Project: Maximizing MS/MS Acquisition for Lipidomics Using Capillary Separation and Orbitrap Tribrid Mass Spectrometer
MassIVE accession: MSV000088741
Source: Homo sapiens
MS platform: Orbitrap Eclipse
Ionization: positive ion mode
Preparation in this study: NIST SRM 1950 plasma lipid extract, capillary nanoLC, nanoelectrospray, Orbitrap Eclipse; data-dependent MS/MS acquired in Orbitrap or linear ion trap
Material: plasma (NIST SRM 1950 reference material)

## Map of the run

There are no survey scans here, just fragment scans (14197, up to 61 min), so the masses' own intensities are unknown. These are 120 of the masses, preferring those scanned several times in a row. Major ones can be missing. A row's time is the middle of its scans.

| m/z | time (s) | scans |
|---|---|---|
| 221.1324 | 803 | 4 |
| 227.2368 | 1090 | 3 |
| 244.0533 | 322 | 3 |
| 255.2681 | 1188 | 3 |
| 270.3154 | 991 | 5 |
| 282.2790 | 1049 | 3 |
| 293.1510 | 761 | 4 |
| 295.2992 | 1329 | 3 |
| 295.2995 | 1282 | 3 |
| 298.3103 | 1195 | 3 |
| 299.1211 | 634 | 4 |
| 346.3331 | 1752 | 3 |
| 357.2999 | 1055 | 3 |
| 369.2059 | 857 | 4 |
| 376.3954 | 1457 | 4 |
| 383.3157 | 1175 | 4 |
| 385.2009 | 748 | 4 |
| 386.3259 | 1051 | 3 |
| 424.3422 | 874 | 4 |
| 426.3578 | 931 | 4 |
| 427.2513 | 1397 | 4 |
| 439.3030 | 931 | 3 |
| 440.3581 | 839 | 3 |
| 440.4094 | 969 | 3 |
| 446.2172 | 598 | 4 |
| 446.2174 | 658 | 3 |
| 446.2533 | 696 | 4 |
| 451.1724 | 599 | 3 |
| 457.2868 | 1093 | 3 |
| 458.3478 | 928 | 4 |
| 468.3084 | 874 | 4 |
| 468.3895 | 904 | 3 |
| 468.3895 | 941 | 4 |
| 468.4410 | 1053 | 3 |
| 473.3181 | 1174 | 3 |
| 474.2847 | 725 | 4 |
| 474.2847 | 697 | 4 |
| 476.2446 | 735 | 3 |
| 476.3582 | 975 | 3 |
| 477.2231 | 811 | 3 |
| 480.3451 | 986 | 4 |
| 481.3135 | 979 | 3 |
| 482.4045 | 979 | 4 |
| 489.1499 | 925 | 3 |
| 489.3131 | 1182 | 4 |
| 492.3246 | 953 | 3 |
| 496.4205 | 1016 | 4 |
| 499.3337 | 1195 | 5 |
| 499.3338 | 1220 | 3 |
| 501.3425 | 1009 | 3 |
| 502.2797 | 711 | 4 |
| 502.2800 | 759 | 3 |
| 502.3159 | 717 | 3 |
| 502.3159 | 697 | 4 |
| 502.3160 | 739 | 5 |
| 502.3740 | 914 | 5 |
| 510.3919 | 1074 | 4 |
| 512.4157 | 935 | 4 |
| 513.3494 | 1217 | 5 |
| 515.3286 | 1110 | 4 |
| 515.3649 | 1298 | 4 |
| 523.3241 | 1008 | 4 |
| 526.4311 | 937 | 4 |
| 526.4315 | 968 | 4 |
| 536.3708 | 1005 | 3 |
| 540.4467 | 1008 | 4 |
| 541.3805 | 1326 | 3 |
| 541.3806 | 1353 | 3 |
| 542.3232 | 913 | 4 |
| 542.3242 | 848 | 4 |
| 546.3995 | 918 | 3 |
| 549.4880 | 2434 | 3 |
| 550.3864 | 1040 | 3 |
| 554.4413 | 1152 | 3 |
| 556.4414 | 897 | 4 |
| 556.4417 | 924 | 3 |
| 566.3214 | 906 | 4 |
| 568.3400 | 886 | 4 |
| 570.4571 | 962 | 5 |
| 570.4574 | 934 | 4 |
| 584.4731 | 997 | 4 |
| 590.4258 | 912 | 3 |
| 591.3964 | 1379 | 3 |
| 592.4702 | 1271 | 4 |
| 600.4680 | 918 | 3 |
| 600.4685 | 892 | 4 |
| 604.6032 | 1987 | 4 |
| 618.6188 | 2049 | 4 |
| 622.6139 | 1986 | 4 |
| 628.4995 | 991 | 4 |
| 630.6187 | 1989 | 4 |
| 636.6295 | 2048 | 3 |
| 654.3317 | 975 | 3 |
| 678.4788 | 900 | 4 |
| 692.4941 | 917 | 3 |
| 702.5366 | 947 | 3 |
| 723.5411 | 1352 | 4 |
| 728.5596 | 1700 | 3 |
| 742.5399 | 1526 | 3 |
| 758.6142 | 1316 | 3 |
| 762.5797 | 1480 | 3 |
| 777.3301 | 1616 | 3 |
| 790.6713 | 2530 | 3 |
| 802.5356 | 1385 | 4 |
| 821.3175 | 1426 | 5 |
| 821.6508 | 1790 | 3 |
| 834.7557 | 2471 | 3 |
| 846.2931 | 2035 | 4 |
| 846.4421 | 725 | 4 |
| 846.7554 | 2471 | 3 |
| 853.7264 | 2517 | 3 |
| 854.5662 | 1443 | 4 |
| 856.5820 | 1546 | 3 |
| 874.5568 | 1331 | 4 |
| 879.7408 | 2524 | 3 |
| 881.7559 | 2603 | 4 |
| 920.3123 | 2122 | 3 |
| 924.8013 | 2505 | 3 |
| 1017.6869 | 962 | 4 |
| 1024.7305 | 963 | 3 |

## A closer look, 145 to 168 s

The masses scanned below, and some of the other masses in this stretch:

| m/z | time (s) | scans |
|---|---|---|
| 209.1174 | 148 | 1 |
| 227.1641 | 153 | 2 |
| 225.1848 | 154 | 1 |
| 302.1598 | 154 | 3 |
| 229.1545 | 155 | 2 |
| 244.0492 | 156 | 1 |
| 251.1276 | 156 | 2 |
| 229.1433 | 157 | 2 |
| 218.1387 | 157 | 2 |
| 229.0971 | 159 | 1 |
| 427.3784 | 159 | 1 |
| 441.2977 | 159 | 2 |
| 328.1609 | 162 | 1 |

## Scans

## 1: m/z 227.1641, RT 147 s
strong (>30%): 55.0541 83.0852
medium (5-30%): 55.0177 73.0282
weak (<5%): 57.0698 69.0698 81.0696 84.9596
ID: Composition C13H23O3+; not identified further.
Fragment ions: 83.0852: C6H11+ | 73.0282: C3H5O2+ | 55.0541: C4H7+ | 55.0177: C3H3O+

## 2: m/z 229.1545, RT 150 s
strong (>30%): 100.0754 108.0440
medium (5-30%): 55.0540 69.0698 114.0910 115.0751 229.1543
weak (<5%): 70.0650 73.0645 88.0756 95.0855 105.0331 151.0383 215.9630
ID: Best ion formula, uncertain: C11H21N2O3+.
Fragment ions: 229.1543: precursor | 115.0751: C6H11O2+ | 114.0910: C6H12NO+ | 108.0440: C6H6NO+ | 100.0754: C5H10NO+ | 88.0756: C4H10NO+ | 69.0698: C5H9+ | 55.0540: C4H7+

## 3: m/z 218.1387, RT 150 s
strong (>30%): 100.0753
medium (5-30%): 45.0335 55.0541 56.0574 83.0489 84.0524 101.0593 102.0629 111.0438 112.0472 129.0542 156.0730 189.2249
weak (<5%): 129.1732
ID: Composition C10H20NO4+; not identified further.
Fragment ions: 129.0542: C6H9O3+ | 111.0438: C6H7O2+ | 101.0593: C5H9O2+ | 100.0753: C5H10NO+ | 83.0489: C5H7O+ | 55.0541: C4H7+ | 45.0335: C2H5O+

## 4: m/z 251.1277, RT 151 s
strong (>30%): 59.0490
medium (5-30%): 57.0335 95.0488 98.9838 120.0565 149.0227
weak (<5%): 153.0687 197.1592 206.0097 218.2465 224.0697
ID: C14H19O4+; most likely C14H18O4 as [M+H]+. No structure assigned.
Fragment ions: 153.0687: C12H9+ | 149.0227: C8H5O3+ | 95.0488: C6H7O+ | 59.0490: C3H7O+ | 57.0335: C3H5O+
Possible structures for C14H18O4 [M+H]+ (probability): Dipropyl phthalate, CCCOC(=O)c1ccccc1C(=O)OCCC: 0.28 | CC1COC(c2ccc(C3OCC(C)O3)cc2)O1: 0.06 | ethyl 2-(4-acetylphenoxy)-2-methylpropanoate, CCOC(=O)C(C)(C)Oc1ccc(C(C)=O)cc1: 0.03 | CC(C)(O)C(=O)c1ccc(C(=O)C(C)(C)O)cc1: 0.03 | something else: 0.60

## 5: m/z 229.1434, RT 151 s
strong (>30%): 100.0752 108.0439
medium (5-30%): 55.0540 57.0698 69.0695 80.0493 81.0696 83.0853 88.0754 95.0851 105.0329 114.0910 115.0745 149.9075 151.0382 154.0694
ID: Best ion formula, uncertain: C12H21O4+. Another ion of the same compound would help confirm this. Much of the strong signal is not assigned to this ion.

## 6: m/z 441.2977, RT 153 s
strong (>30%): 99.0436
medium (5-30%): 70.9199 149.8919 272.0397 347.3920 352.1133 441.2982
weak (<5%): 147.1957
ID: [M+Na]+ of C26H42O4; best candidate, uncertain: Maxacalcitol, C=C1C(=CC=C2CCCC3(C)C2CCC3C(C)OCCC(C)(C)O)CC(O)CC1O.
Fragment ions: 441.2982: precursor | 99.0436: C5H7O2+
Possible structures for C26H42O4 [M+Na]+ (probability): Maxacalcitol, C=C1C(=CC=C2CCCC3(C)C2CCC3C(C)OCCC(C)(C)O)CC(O)CC1O: 0.64 | something else: 0.36

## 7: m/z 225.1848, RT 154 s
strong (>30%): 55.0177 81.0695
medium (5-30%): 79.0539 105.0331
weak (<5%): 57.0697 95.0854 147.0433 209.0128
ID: Composition C14H25O2+; not identified further.
Fragment ions: 81.0695: C6H9+ | 79.0539: C6H7+ | 55.0177: C3H3O+

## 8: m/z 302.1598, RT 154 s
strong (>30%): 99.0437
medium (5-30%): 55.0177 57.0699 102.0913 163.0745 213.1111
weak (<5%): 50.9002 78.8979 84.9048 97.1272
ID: C14H24NO6+; most likely C14H20O6 as [M+NH4]+. No structure assigned.
Fragment ions: 213.1111: C11H17O4+ | 163.0745: C10H11O2+ | 99.0437: C5H7O2+ | 57.0699: C4H9+ | 55.0177: C3H3O+

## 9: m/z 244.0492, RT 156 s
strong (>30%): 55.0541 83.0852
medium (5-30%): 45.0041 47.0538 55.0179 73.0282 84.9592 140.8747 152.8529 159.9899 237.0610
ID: Fragments with one fitting formula: 83.0852 C6H11+, 73.0282 C3H5O2+, 55.0541 C4H7+, 55.0179 C3H3O+.

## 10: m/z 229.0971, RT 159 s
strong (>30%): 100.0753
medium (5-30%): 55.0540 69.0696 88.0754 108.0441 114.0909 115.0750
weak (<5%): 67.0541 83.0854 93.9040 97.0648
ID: Formula only (level 4): ion C13H13N2O2+; adduct uncertain.
Fragment ions: 108.0441: C6H6NO+ | 69.0696: C5H9+ | 55.0540: C4H7+

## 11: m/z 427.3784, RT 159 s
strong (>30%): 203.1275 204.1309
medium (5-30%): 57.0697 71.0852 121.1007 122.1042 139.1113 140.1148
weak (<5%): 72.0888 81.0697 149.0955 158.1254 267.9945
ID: C26H51O4+; most likely C26H50O4 as [M+H]+. No structure assigned. Class: Fatty Acyls.
Fragment ions: 203.1275: C10H19O4+ | 139.1113: C9H15O+ | 121.1007: C9H13+ | 81.0697: C6H9+ | 71.0852: C5H11+ | 57.0697: C4H9+

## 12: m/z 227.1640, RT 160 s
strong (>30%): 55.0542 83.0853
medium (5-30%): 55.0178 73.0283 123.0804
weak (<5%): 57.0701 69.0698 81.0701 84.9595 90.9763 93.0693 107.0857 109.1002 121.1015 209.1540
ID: Composition C13H23O3+; not identified further.
Fragment ions: 123.0804: C8H11O+ | 83.0853: C6H11+ | 73.0283: C3H5O2+ | 55.0542: C4H7+ | 55.0178: C3H3O+

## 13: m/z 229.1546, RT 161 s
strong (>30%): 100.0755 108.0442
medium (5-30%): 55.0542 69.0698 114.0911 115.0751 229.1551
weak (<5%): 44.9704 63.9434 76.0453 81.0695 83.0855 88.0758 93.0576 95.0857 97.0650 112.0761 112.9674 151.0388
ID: Best ion formula, uncertain: C11H21N2O3+.
Fragment ions: 229.1551: precursor | 115.0751: C6H11O2+ | 114.0911: C6H12NO+ | 108.0442: C6H6NO+ | 100.0755: C5H10NO+ | 95.0857: C7H11+ | 83.0855: C6H11+ | 69.0698: C5H9+ | 55.0542: C4H7+

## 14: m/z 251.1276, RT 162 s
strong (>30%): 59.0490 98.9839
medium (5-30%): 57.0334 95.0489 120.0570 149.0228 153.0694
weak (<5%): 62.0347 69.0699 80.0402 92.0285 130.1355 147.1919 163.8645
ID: C14H19O4+; most likely C14H18O4 as [M+H]+. No structure assigned.
Fragment ions: 153.0694: C12H9+ | 149.0228: C8H5O3+ | 95.0489: C6H7O+ | 69.0699: C5H9+ | 59.0490: C3H7O+ | 57.0334: C3H5O+
Possible structures for C14H18O4 [M+H]+ (probability): Dipropyl phthalate, CCCOC(=O)c1ccccc1C(=O)OCCC: 0.28 | CC1COC(c2ccc(C3OCC(C)O3)cc2)O1: 0.06 | ethyl 2-(4-acetylphenoxy)-2-methylpropanoate, CCOC(=O)C(C)(C)Oc1ccc(C(C)=O)cc1: 0.03 | CC(C)(O)C(=O)c1ccc(C(=O)C(C)(C)O)cc1: 0.03 | something else: 0.60

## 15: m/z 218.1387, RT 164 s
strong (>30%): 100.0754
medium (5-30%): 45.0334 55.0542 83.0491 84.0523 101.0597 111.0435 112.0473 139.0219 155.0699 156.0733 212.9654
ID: Composition C10H20NO4+; not identified further.
Fragment ions: 155.0699: C8H11O3+ | 111.0435: C6H7O2+ | 101.0597: C5H9O2+ | 100.0754: C5H10NO+ | 83.0491: C5H7O+ | 55.0542: C4H7+ | 45.0334: C2H5O+

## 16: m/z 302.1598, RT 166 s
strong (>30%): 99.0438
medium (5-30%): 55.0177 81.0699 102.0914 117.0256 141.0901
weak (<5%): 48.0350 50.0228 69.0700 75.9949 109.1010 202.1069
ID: C14H24NO6+; most likely C14H20O6 as [M+NH4]+. No structure assigned.
Fragment ions: 202.1069: C9H16NO4+ | 141.0901: C8H13O2+ | 109.1010: C8H13+ | 99.0438: C5H7O2+ | 81.0699: C6H9+ | 69.0700: C5H9+ | 55.0177: C3H3O+

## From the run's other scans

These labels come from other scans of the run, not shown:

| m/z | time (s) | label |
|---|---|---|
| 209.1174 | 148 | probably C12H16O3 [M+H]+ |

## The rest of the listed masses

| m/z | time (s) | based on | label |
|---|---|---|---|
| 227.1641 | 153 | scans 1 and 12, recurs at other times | C13H23O3+ (perhaps background, or a peak's tail) |
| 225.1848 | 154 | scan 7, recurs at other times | C14H25O2+ (perhaps background, or a peak's tail) |
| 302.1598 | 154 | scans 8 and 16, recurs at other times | probably C14H20O6 [M+NH4]+ (perhaps background, or a peak's tail) |
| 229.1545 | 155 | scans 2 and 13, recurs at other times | tentatively C11H21N2O3+ (perhaps background, or a peak's tail) |
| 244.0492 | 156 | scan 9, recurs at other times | no label (perhaps background, or a peak's tail) |
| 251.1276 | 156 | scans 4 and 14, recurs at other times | probably C14H18O4 [M+H]+ (perhaps background, or a peak's tail) |
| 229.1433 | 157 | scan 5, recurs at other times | tentatively C12H21O4+ (the spectrum may be mixed) (perhaps background, or a peak's tail) |
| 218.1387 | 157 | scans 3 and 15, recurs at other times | C10H20NO4+ (perhaps background, or a peak's tail) |
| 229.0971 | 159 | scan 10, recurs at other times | C13H13N2O2+ (perhaps background, or a peak's tail) |
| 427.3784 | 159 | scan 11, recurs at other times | probably C26H50O4 [M+H]+ (perhaps background, or a peak's tail) |
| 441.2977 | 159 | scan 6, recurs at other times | tentatively Maxacalcitol, C26H42O4 [M+Na]+ (perhaps background, or a peak's tail) |
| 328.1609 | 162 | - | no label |